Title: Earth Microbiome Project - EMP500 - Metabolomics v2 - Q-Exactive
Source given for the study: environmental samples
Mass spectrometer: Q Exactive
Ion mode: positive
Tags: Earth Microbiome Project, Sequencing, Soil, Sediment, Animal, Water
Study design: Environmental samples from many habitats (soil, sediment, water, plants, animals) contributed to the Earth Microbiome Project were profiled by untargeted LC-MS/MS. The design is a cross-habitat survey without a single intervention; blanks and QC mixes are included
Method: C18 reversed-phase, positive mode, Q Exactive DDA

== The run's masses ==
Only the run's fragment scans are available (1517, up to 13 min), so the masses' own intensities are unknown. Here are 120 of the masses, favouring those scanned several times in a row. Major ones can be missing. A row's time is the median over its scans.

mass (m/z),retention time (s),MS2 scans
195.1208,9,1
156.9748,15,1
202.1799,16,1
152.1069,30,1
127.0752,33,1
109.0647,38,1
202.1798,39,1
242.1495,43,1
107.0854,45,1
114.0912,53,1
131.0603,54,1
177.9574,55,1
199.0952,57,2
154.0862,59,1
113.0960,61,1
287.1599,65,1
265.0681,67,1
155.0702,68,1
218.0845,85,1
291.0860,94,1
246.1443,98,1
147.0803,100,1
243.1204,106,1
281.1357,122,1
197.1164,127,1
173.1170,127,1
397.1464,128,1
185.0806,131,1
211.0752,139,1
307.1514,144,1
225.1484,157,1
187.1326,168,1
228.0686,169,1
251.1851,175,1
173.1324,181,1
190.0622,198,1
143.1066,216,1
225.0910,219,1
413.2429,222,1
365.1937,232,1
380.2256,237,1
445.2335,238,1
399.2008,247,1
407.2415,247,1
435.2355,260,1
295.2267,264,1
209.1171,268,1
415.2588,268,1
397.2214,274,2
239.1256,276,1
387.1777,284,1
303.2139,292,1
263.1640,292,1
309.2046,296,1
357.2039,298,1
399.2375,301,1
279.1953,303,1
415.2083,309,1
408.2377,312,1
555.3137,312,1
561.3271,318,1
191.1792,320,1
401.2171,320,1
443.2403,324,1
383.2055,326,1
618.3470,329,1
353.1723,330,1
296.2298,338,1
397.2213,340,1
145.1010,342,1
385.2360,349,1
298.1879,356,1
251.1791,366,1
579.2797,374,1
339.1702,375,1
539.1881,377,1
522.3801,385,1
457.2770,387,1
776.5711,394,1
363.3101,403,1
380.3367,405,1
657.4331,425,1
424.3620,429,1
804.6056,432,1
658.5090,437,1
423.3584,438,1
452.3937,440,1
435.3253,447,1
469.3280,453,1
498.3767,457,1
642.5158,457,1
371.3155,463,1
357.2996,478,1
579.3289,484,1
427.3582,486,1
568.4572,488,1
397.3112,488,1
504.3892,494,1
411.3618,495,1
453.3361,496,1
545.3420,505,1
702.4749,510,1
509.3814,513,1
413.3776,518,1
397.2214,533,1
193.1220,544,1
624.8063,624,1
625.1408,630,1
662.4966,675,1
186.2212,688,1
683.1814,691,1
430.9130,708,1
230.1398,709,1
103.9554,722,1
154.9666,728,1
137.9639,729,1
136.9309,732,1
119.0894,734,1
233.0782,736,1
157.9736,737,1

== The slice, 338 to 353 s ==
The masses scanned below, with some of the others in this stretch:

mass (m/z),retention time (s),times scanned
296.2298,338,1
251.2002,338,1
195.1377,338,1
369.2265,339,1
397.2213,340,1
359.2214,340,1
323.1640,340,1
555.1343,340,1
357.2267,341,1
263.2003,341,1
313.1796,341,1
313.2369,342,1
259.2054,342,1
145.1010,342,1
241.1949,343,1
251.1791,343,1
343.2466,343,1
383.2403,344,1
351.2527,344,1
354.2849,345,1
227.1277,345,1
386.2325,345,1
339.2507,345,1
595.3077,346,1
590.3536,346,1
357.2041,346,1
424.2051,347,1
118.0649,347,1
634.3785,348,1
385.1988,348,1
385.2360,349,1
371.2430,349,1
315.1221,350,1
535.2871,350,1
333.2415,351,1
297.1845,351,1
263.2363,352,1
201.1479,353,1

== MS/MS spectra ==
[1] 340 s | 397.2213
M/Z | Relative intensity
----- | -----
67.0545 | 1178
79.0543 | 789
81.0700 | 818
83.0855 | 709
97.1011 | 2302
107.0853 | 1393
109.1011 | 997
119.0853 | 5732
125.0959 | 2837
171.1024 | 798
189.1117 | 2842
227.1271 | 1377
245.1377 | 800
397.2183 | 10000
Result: Ranked ion formulas (unconfirmed): C21H33O7+, score 0.75. If right, neutral C21H32O7, [M+H]+. If C21H33O7+: peaks explained: 245.1377 C12H21O5+, 227.1271 C12H19O4+, 189.1117 C9H17O4+, 125.0959 C8H13O+, 119.0853 C9H11+, 109.1011 C8H13+, 107.0853 C8H11+, 97.1011 C7H13+, 83.0855 C6H11+, 81.0700 C6H9+, 79.0543 C6H7+, 67.0545 C5H7+.

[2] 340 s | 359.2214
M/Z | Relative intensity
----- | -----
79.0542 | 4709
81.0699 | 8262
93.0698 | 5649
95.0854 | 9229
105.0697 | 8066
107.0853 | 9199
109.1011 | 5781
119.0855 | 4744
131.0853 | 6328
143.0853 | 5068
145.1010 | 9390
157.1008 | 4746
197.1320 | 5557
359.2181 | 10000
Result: Tentative: Canrenoic acid (C22H30O4, [M+H]+), CC12CCC(=O)C=C1C=CC1C2CCC2(C)C1CCC2(O)CCC(=O)O, or a close isomer. (Lipids and lipid-like molecules / Steroids and steroid derivatives).
Peaks: 79.0542 C6H7+; 81.0699 C6H9+; 93.0698 C7H9+; 95.0854 C7H11+; 105.0697 C8H9+; 107.0853 C8H11+; 119.0855 C9H11+; 131.0853 C10H11+; 143.0853 C11H11+; 145.1010 C11H13+; 157.1008 C12H13+; 359.2181 C22H31O4+ precursor

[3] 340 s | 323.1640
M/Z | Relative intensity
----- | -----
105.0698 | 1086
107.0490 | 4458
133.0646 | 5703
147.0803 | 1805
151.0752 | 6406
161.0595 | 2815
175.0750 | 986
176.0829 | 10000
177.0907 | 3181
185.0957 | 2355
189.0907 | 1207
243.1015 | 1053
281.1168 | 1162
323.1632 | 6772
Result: Level 4: C21H23O3+.
Peaks: 105.0698 C8H9+; 107.0490 C7H7O+; 133.0646 C9H9O+ (C12H14O2 lost); 147.0803 C10H11O+ (C11H12O2 lost); 151.0752 C9H11O2+ (C12H12O lost); 161.0595 C10H9O2+ (C11H14O lost); 175.0750 C11H11O2+ (C10H12O lost); 176.0829 C11H12O2+•; 177.0907 C11H13O2+ (C10H10O lost); 185.0957 C13H13O+ (C8H10O2 lost); 189.0907 C12H13O2+ (C9H10O lost); 243.1015 C15H15O3+ (C6H8 lost); 281.1168 C18H17O3+ (C3H6 lost); 323.1632 C21H23O3+ precursor

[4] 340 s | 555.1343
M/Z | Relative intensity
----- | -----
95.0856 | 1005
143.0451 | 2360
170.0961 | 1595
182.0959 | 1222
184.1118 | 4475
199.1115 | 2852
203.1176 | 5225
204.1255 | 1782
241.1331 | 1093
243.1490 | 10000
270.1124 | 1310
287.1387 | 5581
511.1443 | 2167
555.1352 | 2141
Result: Neutral losses: CO2 to 511.1443. Small ions: 170.0961 C12H12N+, 143.0451 C5H7N2O3+, 95.0856 C7H11+.

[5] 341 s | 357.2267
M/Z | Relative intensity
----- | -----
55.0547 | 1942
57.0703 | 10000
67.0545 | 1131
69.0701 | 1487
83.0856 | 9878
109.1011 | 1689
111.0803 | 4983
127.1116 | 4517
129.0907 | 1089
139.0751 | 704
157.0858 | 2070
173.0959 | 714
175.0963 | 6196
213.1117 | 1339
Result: Ion formula probably C19H33O6+. Confidence 0.69.
Peaks: 55.0547 C4H7+; 57.0703 C4H9+; 67.0545 C5H7+; 69.0701 C5H9+; 83.0856 C6H11+; 109.1011 C8H13+; 111.0803 C7H11O+; 127.1116 C8H15O+; 129.0907 C7H13O2+; 139.0751 C8H11O2+; 157.0858 C8H13O3+; 173.0959 C12H13O+; 175.0963 C8H15O4+ (C11H18O2 lost); 213.1117 C11H17O4+ (C8H16O2 lost)

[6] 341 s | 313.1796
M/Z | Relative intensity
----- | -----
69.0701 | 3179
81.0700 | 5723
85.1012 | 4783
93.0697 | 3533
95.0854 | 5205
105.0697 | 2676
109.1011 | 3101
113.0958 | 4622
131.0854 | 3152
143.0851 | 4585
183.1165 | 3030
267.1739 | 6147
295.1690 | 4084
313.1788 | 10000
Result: Ion formula C20H25O3+; adduct and structure open. Confidence 0.99.
Peaks: 69.0701 C5H9+; 81.0700 C6H9+; 85.1012 C6H13+; 93.0697 C7H9+; 95.0854 C7H11+; 105.0697 C8H9+; 109.1011 C8H13+; 113.0958 C7H13O+; 131.0854 C10H11+ (C10H14O3 lost); 143.0851 C11H11+ (C9H14O3 lost); 183.1165 C14H15+ (C6H10O3 lost); 267.1739 C19H23O+ (CH2O2 lost); 295.1690 C20H23O2+ (H2O lost); 313.1788 C20H25O3+ precursor

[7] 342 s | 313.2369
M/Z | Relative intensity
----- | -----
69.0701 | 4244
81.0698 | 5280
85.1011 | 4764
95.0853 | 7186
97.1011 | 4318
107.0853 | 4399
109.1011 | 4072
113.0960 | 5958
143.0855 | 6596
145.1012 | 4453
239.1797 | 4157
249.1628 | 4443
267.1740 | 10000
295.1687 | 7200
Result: Ion formula C18H33O4+; adduct and structure open. This scan alone may not settle the call. Confidence 0.98.
Peaks: 69.0701 C5H9+; 81.0698 C6H9+; 85.1011 C6H13+; 95.0853 C7H11+; 97.1011 C7H13+; 107.0853 C8H11+; 109.1011 C8H13+; 113.0960 C7H13O+; 143.0855 C11H11+; 145.1012 C11H13+

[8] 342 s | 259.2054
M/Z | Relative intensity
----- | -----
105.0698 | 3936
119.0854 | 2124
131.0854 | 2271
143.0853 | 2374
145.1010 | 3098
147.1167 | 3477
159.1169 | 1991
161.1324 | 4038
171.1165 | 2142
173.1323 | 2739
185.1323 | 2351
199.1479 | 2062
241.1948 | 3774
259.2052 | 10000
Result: Ion formula C18H27O+; adduct and structure open. Confidence 1.00. Class: Fatty Acyls.
Peaks: 105.0698 C8H9+ (C10H18O lost); 119.0854 C9H11+ (C9H16O lost); 131.0854 C10H11+ (C8H16O lost); 143.0853 C11H11+ (C7H16O lost); 145.1010 C11H13+ (C7H14O lost); 147.1167 C11H15+ (C7H12O lost); 159.1169 C12H15+ (C6H12O lost); 161.1324 C12H17+ (C6H10O lost); 171.1165 C13H15+ (C5H12O lost); 173.1323 C13H17+ (C5H10O lost); 185.1323 C14H17+ (C4H10O lost); 199.1479 C15H19+ (C3H8O lost); 241.1948 C18H25+ (H2O lost); 259.2052 C18H27O+ precursor

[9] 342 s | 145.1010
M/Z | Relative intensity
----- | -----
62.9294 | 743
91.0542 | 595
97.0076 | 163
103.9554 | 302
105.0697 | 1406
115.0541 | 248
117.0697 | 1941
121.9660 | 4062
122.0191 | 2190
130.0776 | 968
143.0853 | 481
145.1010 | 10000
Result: Ion formula C11H13+; adduct and structure open. This scan alone may not settle the call.

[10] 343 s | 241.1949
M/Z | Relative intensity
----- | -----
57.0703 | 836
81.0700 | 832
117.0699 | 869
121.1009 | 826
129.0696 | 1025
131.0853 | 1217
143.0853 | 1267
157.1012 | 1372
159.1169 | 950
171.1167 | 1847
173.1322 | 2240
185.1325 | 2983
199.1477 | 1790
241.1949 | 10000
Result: Ion formula C18H25+; adduct and structure open. Confidence 0.99.
Peaks: 57.0703 C4H9+ (C14H16 lost); 81.0700 C6H9+ (C12H16 lost); 117.0699 C9H9+ (C9H16 lost); 121.1009 C9H13+ (C9H12 lost); 129.0696 C10H9+ (C8H16 lost); 131.0853 C10H11+ (C8H14 lost); 143.0853 C11H11+ (C7H14 lost); 157.1012 C12H13+ (C6H12 lost); 159.1169 C12H15+ (C6H10 lost); 171.1167 C13H15+ (C5H10 lost); 173.1322 C13H17+ (C5H8 lost); 185.1325 C14H17+ (C4H8 lost); 199.1477 C15H19+ (C3H6 lost); 241.1949 C18H25+ precursor

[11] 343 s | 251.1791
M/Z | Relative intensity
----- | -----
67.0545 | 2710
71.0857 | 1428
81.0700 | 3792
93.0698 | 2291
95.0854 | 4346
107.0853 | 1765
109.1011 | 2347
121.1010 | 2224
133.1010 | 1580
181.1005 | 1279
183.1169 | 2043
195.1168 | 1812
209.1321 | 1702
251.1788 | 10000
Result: Ion formula C19H23+; adduct and structure open. This scan alone may not settle the call. Confidence 0.93.
Peaks: 67.0545 C5H7+ (C14H16 lost); 71.0857 C5H11+ (C14H12 lost); 81.0700 C6H9+ (C13H14 lost); 93.0698 C7H9+ (C12H14 lost); 95.0854 C7H11+ (C12H12 lost); 107.0853 C8H11+ (C11H12 lost); 109.1011 C8H13+ (C11H10 lost); 121.1010 C9H13+ (C10H10 lost); 133.1010 C10H13+ (C9H10 lost); 181.1005 C14H13+ (C5H10 lost); 183.1169 C14H15+ (C5H8 lost); 195.1168 C15H15+ (C4H8 lost); 209.1321 C16H17+ (C3H6 lost); 251.1788 C19H23+ precursor

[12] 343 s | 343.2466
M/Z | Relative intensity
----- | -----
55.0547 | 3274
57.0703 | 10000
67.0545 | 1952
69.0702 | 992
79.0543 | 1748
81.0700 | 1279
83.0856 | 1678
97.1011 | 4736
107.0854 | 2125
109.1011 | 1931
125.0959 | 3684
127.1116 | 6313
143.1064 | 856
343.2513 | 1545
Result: Ion formula probably C19H35O5+.
Peaks: 55.0547 C4H7+; 57.0703 C4H9+; 67.0545 C5H7+; 69.0702 C5H9+; 79.0543 C6H7+; 81.0700 C6H9+; 83.0856 C6H11+; 97.1011 C7H13+; 107.0854 C8H11+; 109.1011 C8H13+; 125.0959 C8H13O+; 127.1116 C8H15O+; 143.1064 C8H15O2+; 343.2513 C19H35O5+ precursor

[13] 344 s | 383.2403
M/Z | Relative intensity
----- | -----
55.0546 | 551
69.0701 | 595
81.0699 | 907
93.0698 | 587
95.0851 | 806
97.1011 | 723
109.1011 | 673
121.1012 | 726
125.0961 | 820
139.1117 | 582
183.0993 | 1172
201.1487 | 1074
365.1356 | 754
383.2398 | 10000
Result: Small ions: 139.1117 C9H15O+, 125.0961 C8H13O+, 121.1012 C9H13+, 109.1011 C8H13+, 97.1011 C7H13+, 95.0851 C7H11+, 93.0698 C7H9+, 81.0699 C6H9+, 69.0701 C5H9+, 55.0546 C4H7+.

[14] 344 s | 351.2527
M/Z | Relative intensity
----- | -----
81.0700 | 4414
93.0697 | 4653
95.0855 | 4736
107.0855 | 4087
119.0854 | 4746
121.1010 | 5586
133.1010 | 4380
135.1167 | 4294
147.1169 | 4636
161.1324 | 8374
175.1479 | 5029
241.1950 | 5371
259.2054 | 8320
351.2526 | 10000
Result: Likely the lipid MG 18:4 (C21H34O4, [M+H]+). Confidence 0.71.
Peaks: 81.0700 C6H9+; 93.0697 C7H9+; 95.0855 C7H11+; 107.0855 C8H11+; 119.0854 C9H11+; 121.1010 C9H13+; 133.1010 C10H13+; 135.1167 C10H15+; 147.1169 C11H15+; 161.1324 C12H17+ (C9H18O4 lost); 175.1479 C13H19+ (C8H16O4 lost); 241.1950 C18H25+; 259.2054 C18H27O+ (C3H8O3 lost); 351.2526 C21H35O4+ precursor

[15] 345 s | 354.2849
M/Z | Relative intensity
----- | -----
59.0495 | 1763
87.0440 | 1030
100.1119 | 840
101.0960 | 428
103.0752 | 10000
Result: Likely formula C17H36O6 ([M+NH4]+, ion C17H40NO6+). Confidence 0.92. Class: Organooxygen compounds.
Peaks: 59.0495 C3H7O+; 87.0440 C4H7O2+; 101.0960 C6H13O+; 103.0752 C5H11O2+
Ranked candidates for C17H36O6 [M+NH4]+: CCCCOCCOCCOCOCCOCCOCCCC 42%; none of these 58%

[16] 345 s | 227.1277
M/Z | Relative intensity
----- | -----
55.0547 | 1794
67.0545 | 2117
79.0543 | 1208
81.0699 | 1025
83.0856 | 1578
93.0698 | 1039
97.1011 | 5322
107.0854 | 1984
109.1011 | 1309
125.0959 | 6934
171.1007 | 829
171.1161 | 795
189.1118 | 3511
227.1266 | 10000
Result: Ion formula C12H19O4+; adduct and structure open. Confidence 1.00.
Peaks: 55.0547 C4H7+ (C8H12O4 lost); 67.0545 C5H7+ (C7H12O4 lost); 79.0543 C6H7+ (C6H12O4 lost); 81.0699 C6H9+ (C6H10O4 lost); 83.0856 C6H11+ (C6H8O4 lost); 93.0698 C7H9+ (C5H10O4 lost); 97.1011 C7H13+ (C5H6O4 lost); 107.0854 C8H11+ (C4H8O4 lost); 109.1011 C8H13+ (C4H6O4 lost); 125.0959 C8H13O+ (C4H6O3 lost); 171.1007 C9H15O3+ (C3H4O lost); 189.1118 C9H17O4+ (C3H2 lost); 227.1266 C12H19O4+ precursor

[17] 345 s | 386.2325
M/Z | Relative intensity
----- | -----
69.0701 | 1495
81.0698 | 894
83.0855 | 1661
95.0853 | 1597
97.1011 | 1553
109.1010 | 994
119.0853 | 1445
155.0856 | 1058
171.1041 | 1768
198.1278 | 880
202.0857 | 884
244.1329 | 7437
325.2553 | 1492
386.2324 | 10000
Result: Ion formula C23H32NO4+; adduct and structure open. Confidence 0.99.
Peaks: 69.0701 C5H9+; 81.0698 C6H9+; 83.0855 C6H11+; 95.0853 C7H11+; 97.1011 C7H13+; 109.1010 C8H13+; 119.0853 C9H11+; 155.0856 C12H11+; 171.1041 C12H13N+•; 198.1278 C14H16N+ (C9H16O4 lost); 202.0857 C12H12NO2+ (C11H20O2 lost); 244.1329 C15H18NO2+ (C8H14O2 lost); 386.2324 C23H32NO4+ precursor

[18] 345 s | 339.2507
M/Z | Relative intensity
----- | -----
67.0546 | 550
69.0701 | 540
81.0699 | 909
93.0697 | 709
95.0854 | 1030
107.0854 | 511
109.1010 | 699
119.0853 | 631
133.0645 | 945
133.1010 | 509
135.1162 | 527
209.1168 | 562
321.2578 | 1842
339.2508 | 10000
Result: Small ions: 135.1162 C10H15+, 133.1010 C10H13+, 119.0853 C9H11+, 109.1010 C8H13+, 107.0854 C8H11+, 95.0854 C7H11+, 93.0697 C7H9+, 81.0699 C6H9+, 69.0701 C5H9+, 67.0546 C5H7+.

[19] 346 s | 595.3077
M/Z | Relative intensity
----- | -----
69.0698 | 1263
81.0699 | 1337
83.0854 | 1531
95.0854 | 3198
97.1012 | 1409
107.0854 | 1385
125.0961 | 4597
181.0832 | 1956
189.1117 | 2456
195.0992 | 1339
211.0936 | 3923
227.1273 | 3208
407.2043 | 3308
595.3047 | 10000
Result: Small ions: 125.0961 C8H13O+, 107.0854 C8H11+, 97.1012 C7H13+, 95.0854 C7H11+, 83.0854 C6H11+, 81.0699 C6H9+, 69.0698 C5H9+. Ranked ion formulas (unconfirmed): C29H48NaO11+, score 0.19.

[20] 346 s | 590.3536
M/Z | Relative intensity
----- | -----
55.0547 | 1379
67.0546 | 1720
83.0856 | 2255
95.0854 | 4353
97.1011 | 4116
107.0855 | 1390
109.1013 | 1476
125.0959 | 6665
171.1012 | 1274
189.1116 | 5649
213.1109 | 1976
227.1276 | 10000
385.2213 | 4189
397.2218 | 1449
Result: Small ions: 171.1012 C9H15O3+, 125.0959 C8H13O+, 109.1013 C8H13+, 107.0855 C8H11+, 97.1011 C7H13+, 95.0854 C7H11+, 83.0856 C6H11+. Ranked ion formulas (unconfirmed): C29H52NO11+, score 0.49.

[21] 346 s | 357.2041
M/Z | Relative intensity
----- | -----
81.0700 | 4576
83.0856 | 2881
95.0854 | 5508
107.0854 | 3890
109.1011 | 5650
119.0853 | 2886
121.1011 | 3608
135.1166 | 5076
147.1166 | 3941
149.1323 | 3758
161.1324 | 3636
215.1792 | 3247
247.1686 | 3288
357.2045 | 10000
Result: Likely formula C20H30O4 ([M+Na]+, ion C20H30NaO4+). Confidence 0.78.
Peaks: 81.0700 C6H9+; 83.0856 C6H11+; 95.0854 C7H11+; 107.0854 C8H11+; 109.1011 C8H13+; 119.0853 C9H11+; 121.1011 C9H13+; 135.1166 C10H15+; 147.1166 C11H15+; 149.1323 C11H17+; 161.1324 C12H17+ (C8H13NaO4 lost); 215.1792 C16H23+ (C4H7NaO4 lost); 247.1686 C16H23O2+ (C4H7NaO2 lost); 357.2045 C20H30NaO4+ precursor

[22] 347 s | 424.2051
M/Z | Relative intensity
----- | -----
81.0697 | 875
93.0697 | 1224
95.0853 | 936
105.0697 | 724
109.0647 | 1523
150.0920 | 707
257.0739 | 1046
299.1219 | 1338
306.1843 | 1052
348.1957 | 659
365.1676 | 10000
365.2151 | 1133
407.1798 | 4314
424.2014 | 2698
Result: Small ions: 109.0647 C7H9O+, 105.0697 C8H9+, 95.0853 C7H11+, 93.0697 C7H9+, 81.0697 C6H9+.

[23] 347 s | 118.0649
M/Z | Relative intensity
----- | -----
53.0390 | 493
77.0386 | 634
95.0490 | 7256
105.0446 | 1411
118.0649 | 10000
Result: Ion formula probably C8H8N+.

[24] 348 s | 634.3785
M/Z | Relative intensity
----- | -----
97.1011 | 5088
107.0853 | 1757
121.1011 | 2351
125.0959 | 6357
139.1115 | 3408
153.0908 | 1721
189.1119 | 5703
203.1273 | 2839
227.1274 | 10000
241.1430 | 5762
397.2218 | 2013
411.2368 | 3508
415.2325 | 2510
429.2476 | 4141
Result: Ion formula probably C31H56NO12+.
Peaks: 97.1011 C7H13+; 107.0853 C8H11+; 121.1011 C9H13+; 125.0959 C8H13O+; 139.1115 C9H15O+; 153.0908 C9H13O2+; 189.1119 C9H17O4+; 203.1273 C10H19O4+; 227.1274 C12H19O4+; 241.1430 C13H21O4+; 397.2218 C21H33O7+; 411.2368 C22H35O7+; 415.2325 C21H35O8+; 429.2476 C22H37O8+

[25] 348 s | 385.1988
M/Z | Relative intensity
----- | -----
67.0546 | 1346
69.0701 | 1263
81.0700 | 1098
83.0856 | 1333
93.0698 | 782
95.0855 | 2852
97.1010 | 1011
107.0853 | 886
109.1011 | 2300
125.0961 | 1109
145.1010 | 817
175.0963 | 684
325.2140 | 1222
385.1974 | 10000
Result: Ion formula probably C21H30NaO5+. This scan alone may not settle the call. Confidence 0.84.
Peaks: 67.0546 C5H7+; 69.0701 C5H9+; 81.0700 C6H9+; 83.0856 C6H11+; 93.0698 C7H9+; 95.0855 C7H11+; 97.1010 C7H13+; 107.0853 C8H11+; 109.1011 C8H13+; 125.0961 C8H13O+; 145.1010 C11H13+; 175.0963 C8H15O4+; 385.1974 C21H30NaO5+ precursor

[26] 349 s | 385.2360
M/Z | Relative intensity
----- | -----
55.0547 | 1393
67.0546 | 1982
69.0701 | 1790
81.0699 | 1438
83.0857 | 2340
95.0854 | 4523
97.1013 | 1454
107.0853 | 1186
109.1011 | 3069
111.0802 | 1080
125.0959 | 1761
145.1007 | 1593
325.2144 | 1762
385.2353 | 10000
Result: Ion formula probably C22H34NaO4+. Confidence 0.70.
Peaks: 55.0547 C4H7+; 67.0546 C5H7+; 69.0701 C5H9+; 81.0699 C6H9+; 83.0857 C6H11+; 95.0854 C7H11+; 97.1013 C7H13+; 107.0853 C8H11+; 109.1011 C8H13+; 111.0802 C7H11O+; 125.0959 C8H13O+; 145.1007 C11H13+; 325.2144 C20H30NaO2+ (C2H4O2 lost); 385.2353 C22H34NaO4+ precursor

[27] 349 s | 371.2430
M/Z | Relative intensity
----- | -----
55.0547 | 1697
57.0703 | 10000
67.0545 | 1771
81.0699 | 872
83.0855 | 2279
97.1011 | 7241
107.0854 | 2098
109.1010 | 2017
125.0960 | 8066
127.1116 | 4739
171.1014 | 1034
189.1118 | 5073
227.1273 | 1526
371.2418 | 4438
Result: Ion formula probably C20H35O6+. Confidence 0.88.
Peaks: 55.0547 C4H7+; 57.0703 C4H9+; 67.0545 C5H7+; 81.0699 C6H9+; 83.0855 C6H11+; 97.1011 C7H13+; 107.0854 C8H11+; 109.1010 C8H13+; 125.0960 C8H13O+; 127.1116 C8H15O+; 171.1014 C9H15O3+; 189.1118 C9H17O4+ (C11H18O2 lost); 227.1273 C12H19O4+ (C8H16O2 lost); 371.2418 C20H35O6+ precursor

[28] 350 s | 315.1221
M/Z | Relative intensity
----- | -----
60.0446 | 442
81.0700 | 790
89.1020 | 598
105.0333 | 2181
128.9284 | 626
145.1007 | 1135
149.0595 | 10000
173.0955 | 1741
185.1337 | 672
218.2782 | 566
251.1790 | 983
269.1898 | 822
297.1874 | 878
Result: [M+H]+ of C18H18O5; best candidate, uncertain: Diethylene glycol dibenzoate, O=C(OCCOCCOC(=O)c1ccccc1)c1ccccc1. Confidence 0.61.
Peaks: 81.0700 C6H9+; 105.0333 C7H5O+; 145.1007 C11H13+ (C7H6O5 lost); 149.0595 C9H9O2+ (C9H10O3 lost); 173.0955 C12H13O+ (C6H6O4 lost)
Ranked candidates for C18H18O5 [M+H]+: Diethylene glycol dibenzoate, O=C(OCCOCCOC(=O)c1ccccc1)c1ccccc1 61%; none of these 39%

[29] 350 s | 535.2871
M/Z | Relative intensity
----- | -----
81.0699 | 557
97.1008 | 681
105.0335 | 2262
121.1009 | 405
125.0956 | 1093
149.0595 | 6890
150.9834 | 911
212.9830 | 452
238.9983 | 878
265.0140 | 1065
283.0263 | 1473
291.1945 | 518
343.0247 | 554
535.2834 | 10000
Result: Small ions: 125.0956 C8H13O+, 121.1009 C9H13+, 97.1008 C7H13+, 81.0699 C6H9+.

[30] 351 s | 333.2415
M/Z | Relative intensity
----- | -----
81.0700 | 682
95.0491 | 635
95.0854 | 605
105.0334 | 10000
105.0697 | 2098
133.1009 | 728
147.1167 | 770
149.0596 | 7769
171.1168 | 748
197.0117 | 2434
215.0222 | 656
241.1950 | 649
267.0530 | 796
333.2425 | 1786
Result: Ion formula probably C21H33O3+. This scan alone may not settle the call. Confidence 0.78.
Peaks: 81.0700 C6H9+; 95.0491 C6H7O+; 95.0854 C7H11+; 105.0334 C7H5O+; 105.0697 C8H9+; 133.1009 C10H13+; 147.1167 C11H15+ (C10H18O3 lost); 149.0596 C9H9O2+ (C12H24O lost); 171.1168 C13H15+ (C8H18O3 lost); 241.1950 C18H25+ (C3H8O3 lost); 333.2425 C21H33O3+ precursor

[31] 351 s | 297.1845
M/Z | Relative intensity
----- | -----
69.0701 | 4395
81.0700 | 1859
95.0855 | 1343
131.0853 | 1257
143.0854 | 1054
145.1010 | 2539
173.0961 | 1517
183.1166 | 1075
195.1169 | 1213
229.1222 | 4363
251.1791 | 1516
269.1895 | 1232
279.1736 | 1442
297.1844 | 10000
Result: Ion formula C20H25O2+; adduct and structure open. Confidence 1.00.
Peaks: 69.0701 C5H9+; 81.0700 C6H9+; 95.0855 C7H11+; 131.0853 C10H11+ (C10H14O2 lost); 143.0854 C11H11+ (C9H14O2 lost); 145.1010 C11H13+ (C9H12O2 lost); 173.0961 C12H13O+ (C8H12O lost); 183.1166 C14H15+ (C6H10O2 lost); 195.1169 C15H15+ (C5H10O2 lost); 229.1222 C15H17O2+ (C5H8 lost); 251.1791 C19H23+ (CH2O2 lost); 269.1895 C19H25O+ (CO lost); 279.1736 C20H23O+ (H2O lost); 297.1844 C20H25O2+ precursor

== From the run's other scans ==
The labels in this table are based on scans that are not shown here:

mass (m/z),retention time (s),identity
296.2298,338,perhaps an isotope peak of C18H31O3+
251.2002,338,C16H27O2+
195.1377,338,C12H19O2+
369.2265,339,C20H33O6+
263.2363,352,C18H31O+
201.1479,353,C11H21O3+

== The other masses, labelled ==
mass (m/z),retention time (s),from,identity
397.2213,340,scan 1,unassigned
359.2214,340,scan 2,"tentatively Canrenoic acid or an isomer, C22H30O4 [M+H]+"
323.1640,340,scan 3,C21H23O3+
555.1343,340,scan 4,unassigned
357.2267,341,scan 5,tentatively C19H33O6+
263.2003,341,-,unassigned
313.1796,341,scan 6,C20H25O3+
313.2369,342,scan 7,probably C18H33O4+
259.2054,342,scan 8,C18H27O+
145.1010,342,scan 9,probably C11H13+
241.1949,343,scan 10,C18H25+
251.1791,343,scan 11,probably C19H23+
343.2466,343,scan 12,tentatively C19H35O5+
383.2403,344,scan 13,unassigned
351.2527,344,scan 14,"likely MG 18:4, C21H34O4 [M+H]+"
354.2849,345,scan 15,probably C17H36O6 [M+NH4]+
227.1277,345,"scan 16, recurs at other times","C12H19O4+ (perhaps background, or a peak's tail)"
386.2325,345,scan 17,C23H32NO4+
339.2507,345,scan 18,unassigned
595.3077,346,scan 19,unassigned
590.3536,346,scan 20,unassigned
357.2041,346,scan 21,probably C20H30O4 [M+Na]+
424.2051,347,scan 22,unassigned
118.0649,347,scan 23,tentatively C8H8N+
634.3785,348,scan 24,tentatively C31H56NO12+
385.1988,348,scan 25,tentatively C21H30NaO5+
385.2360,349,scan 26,tentatively C22H34NaO4+
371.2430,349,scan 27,tentatively C20H35O6+
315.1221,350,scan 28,"tentatively Diethylene glycol dibenzoate, C18H18O5 [M+H]+, usually a lab contaminant"
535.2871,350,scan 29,unassigned
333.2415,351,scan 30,tentatively C21H33O3+
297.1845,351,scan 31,C20H25O2+